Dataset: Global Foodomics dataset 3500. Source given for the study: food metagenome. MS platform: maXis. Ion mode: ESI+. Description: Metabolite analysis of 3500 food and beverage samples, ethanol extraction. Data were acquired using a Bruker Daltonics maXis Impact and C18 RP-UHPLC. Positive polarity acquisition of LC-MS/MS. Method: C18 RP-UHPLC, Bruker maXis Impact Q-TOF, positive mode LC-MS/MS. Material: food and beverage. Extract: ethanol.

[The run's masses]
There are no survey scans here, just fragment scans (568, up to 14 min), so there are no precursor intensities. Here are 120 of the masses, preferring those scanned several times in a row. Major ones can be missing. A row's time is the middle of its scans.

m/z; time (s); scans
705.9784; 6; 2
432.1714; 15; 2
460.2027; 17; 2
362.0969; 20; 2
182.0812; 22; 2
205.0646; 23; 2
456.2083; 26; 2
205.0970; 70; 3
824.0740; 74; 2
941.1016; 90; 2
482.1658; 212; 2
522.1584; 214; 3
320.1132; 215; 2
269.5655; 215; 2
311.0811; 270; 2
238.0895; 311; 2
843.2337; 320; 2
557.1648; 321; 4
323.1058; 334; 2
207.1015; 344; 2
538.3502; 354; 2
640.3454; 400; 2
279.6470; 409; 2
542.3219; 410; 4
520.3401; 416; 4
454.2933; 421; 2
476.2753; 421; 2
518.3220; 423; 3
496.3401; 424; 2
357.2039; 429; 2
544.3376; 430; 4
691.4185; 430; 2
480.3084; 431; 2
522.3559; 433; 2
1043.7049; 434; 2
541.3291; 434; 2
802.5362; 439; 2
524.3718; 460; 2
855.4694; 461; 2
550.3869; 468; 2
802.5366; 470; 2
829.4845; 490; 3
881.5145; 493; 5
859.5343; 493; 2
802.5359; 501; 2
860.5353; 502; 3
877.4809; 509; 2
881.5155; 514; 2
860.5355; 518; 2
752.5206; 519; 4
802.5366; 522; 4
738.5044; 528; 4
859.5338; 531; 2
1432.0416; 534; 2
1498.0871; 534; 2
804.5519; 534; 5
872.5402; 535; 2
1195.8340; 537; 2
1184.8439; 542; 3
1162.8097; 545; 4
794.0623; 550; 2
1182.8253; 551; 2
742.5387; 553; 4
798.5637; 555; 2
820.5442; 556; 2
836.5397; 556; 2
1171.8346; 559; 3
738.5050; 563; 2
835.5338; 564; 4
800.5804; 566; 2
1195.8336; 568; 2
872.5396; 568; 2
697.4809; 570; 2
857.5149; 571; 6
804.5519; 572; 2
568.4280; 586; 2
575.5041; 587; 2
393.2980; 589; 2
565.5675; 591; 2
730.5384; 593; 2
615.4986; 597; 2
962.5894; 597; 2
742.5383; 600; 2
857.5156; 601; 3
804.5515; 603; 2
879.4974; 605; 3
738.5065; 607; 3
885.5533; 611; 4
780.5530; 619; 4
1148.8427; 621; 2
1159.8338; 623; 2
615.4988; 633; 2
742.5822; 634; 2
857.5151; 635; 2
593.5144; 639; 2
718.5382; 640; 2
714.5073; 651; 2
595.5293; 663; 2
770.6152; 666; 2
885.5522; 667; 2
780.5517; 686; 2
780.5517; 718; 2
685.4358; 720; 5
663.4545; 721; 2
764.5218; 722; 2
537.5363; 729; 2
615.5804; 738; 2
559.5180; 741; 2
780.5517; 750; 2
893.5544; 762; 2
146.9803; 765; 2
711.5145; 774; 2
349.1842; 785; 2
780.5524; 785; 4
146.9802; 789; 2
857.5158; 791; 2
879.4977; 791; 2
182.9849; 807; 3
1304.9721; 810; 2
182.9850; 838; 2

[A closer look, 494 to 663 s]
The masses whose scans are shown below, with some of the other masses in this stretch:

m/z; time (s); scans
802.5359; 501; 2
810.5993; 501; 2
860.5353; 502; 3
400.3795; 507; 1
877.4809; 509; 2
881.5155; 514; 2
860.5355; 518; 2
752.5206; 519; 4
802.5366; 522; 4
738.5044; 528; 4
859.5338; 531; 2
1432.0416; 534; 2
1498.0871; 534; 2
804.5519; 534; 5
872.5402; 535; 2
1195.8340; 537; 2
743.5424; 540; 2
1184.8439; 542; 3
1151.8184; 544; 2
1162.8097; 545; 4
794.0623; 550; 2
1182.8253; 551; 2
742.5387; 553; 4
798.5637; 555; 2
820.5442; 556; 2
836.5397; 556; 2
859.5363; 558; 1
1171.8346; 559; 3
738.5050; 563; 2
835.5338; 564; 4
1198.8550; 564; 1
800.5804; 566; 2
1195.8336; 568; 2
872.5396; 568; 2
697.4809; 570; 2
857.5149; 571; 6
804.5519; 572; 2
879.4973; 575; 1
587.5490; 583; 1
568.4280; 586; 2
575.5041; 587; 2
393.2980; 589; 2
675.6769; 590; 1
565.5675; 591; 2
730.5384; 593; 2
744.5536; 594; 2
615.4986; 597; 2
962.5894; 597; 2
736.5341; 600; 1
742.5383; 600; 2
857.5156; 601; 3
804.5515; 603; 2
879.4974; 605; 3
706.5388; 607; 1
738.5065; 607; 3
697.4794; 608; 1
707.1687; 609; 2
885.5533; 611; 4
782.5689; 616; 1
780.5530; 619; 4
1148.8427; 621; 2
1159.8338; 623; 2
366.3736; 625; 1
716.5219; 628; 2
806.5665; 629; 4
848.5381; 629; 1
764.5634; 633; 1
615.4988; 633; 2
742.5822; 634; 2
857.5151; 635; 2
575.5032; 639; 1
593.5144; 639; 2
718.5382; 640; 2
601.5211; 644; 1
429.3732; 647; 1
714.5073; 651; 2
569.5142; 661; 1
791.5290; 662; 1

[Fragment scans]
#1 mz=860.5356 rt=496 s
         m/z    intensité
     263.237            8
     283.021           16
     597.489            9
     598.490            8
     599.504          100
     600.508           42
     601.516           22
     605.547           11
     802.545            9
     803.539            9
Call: A weak lead: PI 36:4, C45H79O13P, [M+H]+. What was isolated is the M+1 isotope of that ion. (p = 0.55)

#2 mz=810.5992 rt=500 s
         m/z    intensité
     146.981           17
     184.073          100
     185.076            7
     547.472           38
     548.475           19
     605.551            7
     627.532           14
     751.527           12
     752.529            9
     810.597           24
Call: Mass differences fit C3H9N to 751.527. Ion C46H85NO8P+, likely [M+H]+ of C46H84NO8P; structure open. A better scan would help confirm this. (p = 0.70)

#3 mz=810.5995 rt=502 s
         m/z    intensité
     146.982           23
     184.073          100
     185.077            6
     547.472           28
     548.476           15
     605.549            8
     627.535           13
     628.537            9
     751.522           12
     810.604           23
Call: Assigned product ions: 627.535 C41H71O4+, 605.549 C39H73O4+, 547.472 C35H63O4+. Ion C46H85NO8P+, likely [M+H]+ of C46H84NO8P; structure open. (p = 0.76) Likely class: Glycerophospholipids.

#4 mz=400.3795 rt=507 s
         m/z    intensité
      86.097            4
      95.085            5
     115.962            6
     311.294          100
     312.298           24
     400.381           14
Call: Fragments: 311.294 C20H39O2+, 95.085 C7H11+, 86.097 C5H12N+. Best ion formula, uncertain: C24H50NO3+. (p = 0.90).
Ranked candidates for C24H50NO3 [M]+:
2-hydroxyethyl-dimethyl-(2-octadecanoyloxyethyl)azanium, CCCCCCCCCCCCCCCCCC(=O)OCC[N+](C)(C)CCO (0.42)
not listed (0.58)

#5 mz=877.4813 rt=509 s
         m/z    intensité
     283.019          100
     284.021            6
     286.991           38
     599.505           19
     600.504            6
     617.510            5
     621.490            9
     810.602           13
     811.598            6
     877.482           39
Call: Assigned ions: 617.510 C37H70NaO5+, 599.505 C39H67O4+, 283.019 C6H13NaO9P+. A weak lead: PI 36:6, C45H75O13P, [M+Na]+. (p = 0.53)

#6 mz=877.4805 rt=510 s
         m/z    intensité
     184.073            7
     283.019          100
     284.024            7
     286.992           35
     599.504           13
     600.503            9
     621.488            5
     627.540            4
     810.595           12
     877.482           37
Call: Assigned product ions: 286.992 C8H9NaO8P+, 283.019 C6H13NaO9P+. A weak lead: PI 36:6, C45H75O13P, [M+Na]+. (p = 0.52)

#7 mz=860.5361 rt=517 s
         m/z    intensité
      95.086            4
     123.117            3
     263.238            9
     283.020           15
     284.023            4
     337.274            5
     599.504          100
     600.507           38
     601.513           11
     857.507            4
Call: A weak lead: PI 34:1, C43H81O13P, [M+Na]+. What was isolated is the M+1 isotope of that ion. (p = 0.53)

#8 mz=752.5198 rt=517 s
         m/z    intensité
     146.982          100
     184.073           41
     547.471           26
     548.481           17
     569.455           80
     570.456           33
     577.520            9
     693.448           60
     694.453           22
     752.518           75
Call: Mass differences fit C3H9N to 693.448. Assigned product ions: 693.448 C37H67NaO8P+, 577.520 C37H69O4+, 146.982 C2H5NaO4P+. Ion C40H76NNaO8P+, likely [M+Na]+ of C40H76NO8P; structure open. (p = 0.81) Likely class: Glycerophospholipids.

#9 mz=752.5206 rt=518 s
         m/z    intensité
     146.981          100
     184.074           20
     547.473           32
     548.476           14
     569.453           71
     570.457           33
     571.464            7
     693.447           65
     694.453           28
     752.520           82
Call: Mass differences fit C3H9N to 693.447. Peaks explained: 693.447 C37H67NaO8P+, 547.473 C35H63O4+, 146.981 C2H5NaO4P+. Ion C40H76NNaO8P+, likely [M+Na]+ of C40H76NO8P; structure open. (p = 0.81) Likely class: Glycerophospholipids.

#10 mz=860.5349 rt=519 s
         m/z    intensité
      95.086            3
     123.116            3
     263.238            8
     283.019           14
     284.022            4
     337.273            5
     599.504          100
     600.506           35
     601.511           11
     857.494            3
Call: A weak lead: PI 34:1, C43H81O13P, [M+Na]+. What was isolated is the M+1 isotope of that ion. (p = 0.62)

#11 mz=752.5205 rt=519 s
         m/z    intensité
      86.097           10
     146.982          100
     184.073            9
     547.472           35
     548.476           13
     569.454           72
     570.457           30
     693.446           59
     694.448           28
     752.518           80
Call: Mass differences fit C3H9N to 693.446. Assigned ions: 693.446 C37H67NaO8P+, 547.472 C35H63O4+, 146.982 C2H5NaO4P+. Ion C40H76NNaO8P+, likely [M+Na]+ of C40H76NO8P; structure open. (p = 0.82) Likely class: Glycerophospholipids.

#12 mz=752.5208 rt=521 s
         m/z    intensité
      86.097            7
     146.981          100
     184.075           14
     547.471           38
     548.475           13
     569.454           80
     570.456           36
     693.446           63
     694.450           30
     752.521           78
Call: Mass differences fit C3H9N to 693.446. Assigned product ions: 693.446 C37H67NaO8P+, 146.981 C2H5NaO4P+. Ion C40H76NNaO8P+, likely [M+Na]+ of C40H76NO8P; structure open. (p = 0.82) Likely class: Glycerophospholipids.

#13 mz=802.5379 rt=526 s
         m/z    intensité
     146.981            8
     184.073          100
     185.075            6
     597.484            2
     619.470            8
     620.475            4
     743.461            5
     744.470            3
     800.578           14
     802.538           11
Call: Fragment formulas: 743.461 C41H69NaO8P+, 146.981 C2H5NaO4P+. Best ion formula, uncertain: C44H78NNaO8P+. (p = 0.87) Likely class: Glycerophospholipids.

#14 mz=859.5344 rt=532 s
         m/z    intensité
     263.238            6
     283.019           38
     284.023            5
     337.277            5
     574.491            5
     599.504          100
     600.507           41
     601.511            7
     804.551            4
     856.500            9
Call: Best ion formula, uncertain: C43H81NaO13P+. A better scan would help confirm this. (p = 0.50)

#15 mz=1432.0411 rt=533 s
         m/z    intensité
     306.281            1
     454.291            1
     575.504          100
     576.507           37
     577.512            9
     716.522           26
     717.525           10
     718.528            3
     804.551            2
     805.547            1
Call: Ion formula C78H149N2O16P2+; adduct and structure open. This ion alone may not settle the call. Much of the strong signal is not assigned to this ion.

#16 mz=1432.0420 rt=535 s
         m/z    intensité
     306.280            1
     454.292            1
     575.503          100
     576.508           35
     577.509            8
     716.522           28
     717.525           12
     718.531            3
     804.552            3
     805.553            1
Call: Ion formula C78H149N2O16P2+; adduct and structure open. This ion alone may not settle the call. Much of the strong signal is not assigned to this ion.

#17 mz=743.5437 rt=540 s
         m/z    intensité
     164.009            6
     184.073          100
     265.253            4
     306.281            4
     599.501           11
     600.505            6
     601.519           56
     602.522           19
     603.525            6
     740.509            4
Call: Best ion formula, uncertain: C41H77NO8P+. What was isolated is the M+1 isotope of that ion. (p = 0.51)

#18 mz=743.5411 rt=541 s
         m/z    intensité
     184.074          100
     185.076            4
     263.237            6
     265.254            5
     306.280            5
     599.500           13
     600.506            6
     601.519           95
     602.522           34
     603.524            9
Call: Ion formula C41H77NO8P+; adduct and structure open. (p = 0.92) Likely class: Glycerophospholipids. What was isolated is the M+1 isotope of that ion.

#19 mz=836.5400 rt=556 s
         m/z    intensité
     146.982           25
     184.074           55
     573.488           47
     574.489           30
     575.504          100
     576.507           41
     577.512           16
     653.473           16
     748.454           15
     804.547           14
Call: Likely the lipid PC 36:4;O2 (C44H80NO10P, [M+Na]+). A better scan would help confirm this. (p = 0.72)

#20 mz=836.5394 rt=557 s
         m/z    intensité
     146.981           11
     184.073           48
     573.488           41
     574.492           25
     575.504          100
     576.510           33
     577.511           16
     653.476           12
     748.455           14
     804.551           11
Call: A weak lead: PC 36:4;O2, C44H80NO10P, [M+Na]+. A better scan would help confirm this. (p = 0.67)

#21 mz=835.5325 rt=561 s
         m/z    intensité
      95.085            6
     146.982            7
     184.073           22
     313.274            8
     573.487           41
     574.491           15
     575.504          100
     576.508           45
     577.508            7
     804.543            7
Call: Fragments: 575.504 C37H67O4+, 573.487 C37H65O4+, 313.274 C19H37O3+, 95.085 C7H11+. A weak lead: PI 34:2, C43H79O13P, [M+H]+. (p = 0.53)

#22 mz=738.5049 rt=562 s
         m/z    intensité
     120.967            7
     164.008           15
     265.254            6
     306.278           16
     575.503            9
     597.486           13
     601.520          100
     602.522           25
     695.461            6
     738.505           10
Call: Mass differences fit C2H8NO4P to 597.486. Fragment formulas: 695.461 C37H69NaO8P+, 306.278 C20H36NO+, 265.254 C18H33O+, 164.008 C2H8NNaO4P+. Ion C39H74NNaO8P+, likely [M+Na]+ of C39H74NO8P; structure open. (p = 0.85) Likely class: Glycerophospholipids.

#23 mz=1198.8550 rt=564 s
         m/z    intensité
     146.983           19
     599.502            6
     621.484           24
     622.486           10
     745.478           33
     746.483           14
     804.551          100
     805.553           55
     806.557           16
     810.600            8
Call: Tentatively CC=CCC(C)C(O)C1C(=O)NC(CC)C(=O)N(C)CC(=O)N(C)C(CC(C)C)C(=O)NC(C(C)C)C(=O)N(C)C(CC(C)C)C(=O)NC(CC)C(=O)NC(C)C(=O)N(C)C(CC(C)C)C(=O)N(C)C(CC(C)C)C(=O)N(C)C(C(C)C)C(=O)N1C or a related isomer (C63H113N11O12, [M+H-H2O]+). (p = 0.50) Likely class: Peptidomimetics.

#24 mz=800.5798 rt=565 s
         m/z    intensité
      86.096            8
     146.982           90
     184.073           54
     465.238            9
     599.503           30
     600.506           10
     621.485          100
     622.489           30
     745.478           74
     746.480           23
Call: Peaks explained: 599.503 C39H67O4+, 86.096 C5H12N+. A weak lead: PC 36:3;O, C44H82NO9P, [M+H]+.

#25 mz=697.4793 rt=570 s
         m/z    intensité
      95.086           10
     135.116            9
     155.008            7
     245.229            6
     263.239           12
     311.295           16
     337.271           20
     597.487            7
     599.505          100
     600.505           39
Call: A weak lead: PA 36:4, C39H69O8P, [M+H]+. A better scan would help confirm this. (p = 0.60)

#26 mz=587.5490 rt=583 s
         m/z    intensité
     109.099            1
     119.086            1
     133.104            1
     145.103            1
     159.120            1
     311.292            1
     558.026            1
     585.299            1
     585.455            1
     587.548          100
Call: Ion formula C36H72N2NaO2+; adduct and structure open. This ion alone may not settle the call.

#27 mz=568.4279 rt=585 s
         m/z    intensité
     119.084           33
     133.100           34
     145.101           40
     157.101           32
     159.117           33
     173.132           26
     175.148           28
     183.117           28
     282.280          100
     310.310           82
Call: Small ions: 173.132 C13H17+, 159.117 C12H15+, 157.101 C12H13+, 145.101 C11H13+.

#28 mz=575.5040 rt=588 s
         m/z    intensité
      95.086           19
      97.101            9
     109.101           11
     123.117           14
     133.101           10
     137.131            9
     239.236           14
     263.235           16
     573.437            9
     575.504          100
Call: Assigned product ions: 123.117 C9H15+, 109.101 C8H13+, 95.086 C7H11+. Best ion formula, uncertain: C37H67O4+. (p = 0.56)

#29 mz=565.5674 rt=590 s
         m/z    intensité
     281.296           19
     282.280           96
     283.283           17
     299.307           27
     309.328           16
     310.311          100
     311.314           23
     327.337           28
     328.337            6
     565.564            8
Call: Peaks explained: 327.337 C20H43N2O+, 310.311 C20H40NO+, 282.280 C18H36NO+. Tentatively N-[2-(hexadecanoylamino)ethyl]octadecanamide, CCCCCCCCCCCCCCCCCC(=O)NCCNC(=O)CCCCCCCCCCCCCCC or a related isomer (C36H72N2O2, [M+H]+). (p = 0.52). Likely class: Fatty Acyls.
Ranked candidates for C36H72N2O2 [M+H]+:
N-[2-(hexadecanoylamino)ethyl]octadecanamide, CCCCCCCCCCCCCCCCCC(=O)NCCNC(=O)CCCCCCCCCCCCCCC (0.43)
not listed (0.57)

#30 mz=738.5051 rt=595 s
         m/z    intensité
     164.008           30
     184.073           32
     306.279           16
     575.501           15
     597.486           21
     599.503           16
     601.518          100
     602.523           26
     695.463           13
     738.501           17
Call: Mass differences fit C2H8NO4P to 597.486. Assigned ions: 601.518 C37H70NaO4+, 164.008 C2H8NNaO4P+. Best ion formula, uncertain: C39H74NNaO8P+. (p = 0.86) Likely class: Glycerophospholipids.

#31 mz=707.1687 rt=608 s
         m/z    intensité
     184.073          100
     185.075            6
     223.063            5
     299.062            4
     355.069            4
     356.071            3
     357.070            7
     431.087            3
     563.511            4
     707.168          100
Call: Likely siloxane background ion. A better scan would help confirm this. (p = 0.93)

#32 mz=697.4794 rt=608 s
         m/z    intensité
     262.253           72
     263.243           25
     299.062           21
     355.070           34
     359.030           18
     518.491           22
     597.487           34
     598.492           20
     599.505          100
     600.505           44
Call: Fragments: 599.505 C39H67O4+, 597.487 C39H65O4+. Ion C39H70O8P+, likely [M+H]+ of C39H69O8P; structure open.

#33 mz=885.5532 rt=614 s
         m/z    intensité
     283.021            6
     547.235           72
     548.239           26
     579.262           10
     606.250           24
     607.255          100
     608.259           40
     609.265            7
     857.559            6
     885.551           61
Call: Peaks explained: 857.559 C54H73N4O5+, 607.255 C35H35N4O6+, 547.235 C33H31N4O4+. Ion C55H73N4O6+, likely [M+H]+ of C55H72N4O6; structure open. (p = 0.90) Likely class: Tetrapyrroles and derivatives.

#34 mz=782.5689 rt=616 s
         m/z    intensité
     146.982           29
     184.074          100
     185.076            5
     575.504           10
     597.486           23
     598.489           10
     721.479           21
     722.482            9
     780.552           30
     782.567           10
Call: Best ion formula, uncertain: C44H81NO8P+. (p = 0.70) Likely class: Glycerophospholipids.

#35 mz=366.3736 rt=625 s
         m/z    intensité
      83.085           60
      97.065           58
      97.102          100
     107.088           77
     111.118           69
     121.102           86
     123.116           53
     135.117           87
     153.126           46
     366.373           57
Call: Ion formula C24H48NO+; adduct and structure open. A better scan would help confirm this.

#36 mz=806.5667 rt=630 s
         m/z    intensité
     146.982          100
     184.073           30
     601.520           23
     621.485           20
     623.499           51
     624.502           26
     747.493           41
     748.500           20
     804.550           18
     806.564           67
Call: Mass differences fit C3H9N to 747.493. Assigned product ions: 747.493 C41H73NaO8P+, 601.520 C39H69O4+, 146.982 C2H5NaO4P+. Best ion formula, uncertain: C44H82NNaO8P+. (p = 0.74) Likely class: Glycerophospholipids.

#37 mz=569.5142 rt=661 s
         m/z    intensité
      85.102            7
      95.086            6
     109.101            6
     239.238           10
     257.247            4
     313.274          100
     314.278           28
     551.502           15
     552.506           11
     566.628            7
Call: Mass differences fit H2O to 551.502. Peaks explained: 551.502 C35H67O4+, 313.274 C19H37O3+, 95.086 C7H11+, 85.102 C6H13+. Ion C35H69O5+, likely [M+H]+ of C35H68O5; structure open. (p = 0.97) Likely class: Glycerolipids.

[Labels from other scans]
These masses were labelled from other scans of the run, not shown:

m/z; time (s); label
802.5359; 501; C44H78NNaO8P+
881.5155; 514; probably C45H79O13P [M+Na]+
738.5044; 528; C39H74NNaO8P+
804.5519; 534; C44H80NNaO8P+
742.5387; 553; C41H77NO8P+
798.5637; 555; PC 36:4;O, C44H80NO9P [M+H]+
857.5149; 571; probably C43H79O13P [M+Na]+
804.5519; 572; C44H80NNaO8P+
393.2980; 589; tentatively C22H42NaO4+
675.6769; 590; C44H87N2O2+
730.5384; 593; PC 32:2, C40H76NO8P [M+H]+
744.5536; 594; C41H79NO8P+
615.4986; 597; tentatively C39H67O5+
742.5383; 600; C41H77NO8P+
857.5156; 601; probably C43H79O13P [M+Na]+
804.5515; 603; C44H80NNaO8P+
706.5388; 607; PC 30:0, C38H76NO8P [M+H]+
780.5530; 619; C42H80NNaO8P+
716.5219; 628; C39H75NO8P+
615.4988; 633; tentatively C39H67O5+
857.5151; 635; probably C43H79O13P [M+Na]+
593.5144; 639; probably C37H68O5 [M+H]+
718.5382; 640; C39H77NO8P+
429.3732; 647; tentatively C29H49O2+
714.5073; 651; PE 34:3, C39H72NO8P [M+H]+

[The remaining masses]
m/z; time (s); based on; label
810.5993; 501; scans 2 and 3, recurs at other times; probably C46H84NO8P [M+H]+ (perhaps background, or a peak's tail)
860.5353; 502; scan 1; perhaps an isotope peak of C45H80O13P+
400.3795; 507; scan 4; tentatively C24H50NO3+
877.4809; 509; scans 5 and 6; tentatively PI 36:6, C45H75O13P [M+Na]+
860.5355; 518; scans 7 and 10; perhaps an isotope peak of C43H81NaO13P+
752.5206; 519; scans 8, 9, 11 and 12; probably C40H76NO8P [M+Na]+
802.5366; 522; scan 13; tentatively C44H78NNaO8P+
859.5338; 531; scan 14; tentatively C43H81NaO13P+
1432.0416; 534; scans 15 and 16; probably C78H149N2O16P2+ (the spectrum may be mixed)
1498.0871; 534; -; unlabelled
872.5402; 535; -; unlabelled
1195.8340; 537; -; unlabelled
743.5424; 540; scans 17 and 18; perhaps an isotope peak of C41H77NO8P+
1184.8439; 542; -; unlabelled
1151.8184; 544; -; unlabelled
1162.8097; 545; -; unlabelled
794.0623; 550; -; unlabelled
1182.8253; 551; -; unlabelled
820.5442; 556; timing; probably [M+Na]+ of the molecule that gives 798.5637 (PC 36:4;O)
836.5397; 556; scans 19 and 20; likely PC 36:4;O2, C44H80NO10P [M+Na]+
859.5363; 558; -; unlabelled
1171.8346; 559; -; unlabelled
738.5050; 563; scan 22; probably C39H74NO8P [M+Na]+
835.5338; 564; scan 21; tentatively PI 34:2, C43H79O13P [M+H]+
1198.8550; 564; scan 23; tentatively CC=CCC(C)C(O)C1C(=O)NC(CC)C(=O)N(C)CC(=O)N(C)C(CC(C)C)C(=O)NC(C(C)C)C(=O)N(C)C(CC(C)C)C(=O)NC(CC)C(=O)NC(C)C(=O)N(C)C(CC(C)C)C(=O)N(C)C(CC(C)C)C(=O)N(C)C(C(C)C)C(=O)N1C or an isomer, C63H113N11O12 [M+H-H2O]+
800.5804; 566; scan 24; tentatively PC 36:3;O, C44H82NO9P [M+H]+
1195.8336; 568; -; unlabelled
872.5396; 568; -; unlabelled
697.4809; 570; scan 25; tentatively PA 36:4, C39H69O8P [M+H]+
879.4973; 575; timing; probably [M+2Na-H]+ of the molecule that gives 857.5149 (C43H79O13P)
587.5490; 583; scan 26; probably C36H72N2NaO2+
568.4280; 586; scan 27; unlabelled
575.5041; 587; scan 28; tentatively C37H67O4+
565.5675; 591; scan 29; tentatively N-[2-(hexadecanoylamino)ethyl]octadecanamide or an isomer, C36H72N2O2 [M+H]+, usually a lab contaminant
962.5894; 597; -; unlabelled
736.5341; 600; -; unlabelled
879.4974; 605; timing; probably [M+2Na-H]+ of the molecule that gives 857.5156 (C43H79O13P)
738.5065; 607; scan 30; tentatively C39H74NNaO8P+
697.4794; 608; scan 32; probably C39H69O8P [M+H]+
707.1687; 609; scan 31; probably a siloxane background ion
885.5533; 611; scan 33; probably C55H72N4O6 [M+H]+
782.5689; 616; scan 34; tentatively C44H81NO8P+
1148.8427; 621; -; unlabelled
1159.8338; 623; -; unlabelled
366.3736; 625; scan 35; probably C24H48NO+
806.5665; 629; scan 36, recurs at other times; tentatively C44H82NNaO8P+ (perhaps background, or a peak's tail)
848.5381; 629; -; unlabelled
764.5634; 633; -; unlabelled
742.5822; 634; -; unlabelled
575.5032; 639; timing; probably [M+H-H2O]+ of the molecule that gives 593.5144 (C37H68O5)
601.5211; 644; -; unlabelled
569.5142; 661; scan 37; probably C35H68O5 [M+H]+
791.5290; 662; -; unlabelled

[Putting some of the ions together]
- At 555 s, 2 masses probably come from one molecule, PC 36:4;O (C44H80NO9P): 798.5637 [M+H]+ and 820.5442 [M+Na]+.
- At 571 s, 2 masses probably come from one molecule, C43H79O13P: 857.5149 [M+Na]+ and 879.4973 [M+2Na-H]+.
- At 601 s, 2 masses probably come from one molecule, C43H79O13P: 857.5156 [M+Na]+ and 879.4974 [M+2Na-H]+.
- At 639 s, 2 masses probably come from one molecule, C37H68O5: 593.5144 [M+H]+ and 575.5032 [M+H-H2O]+.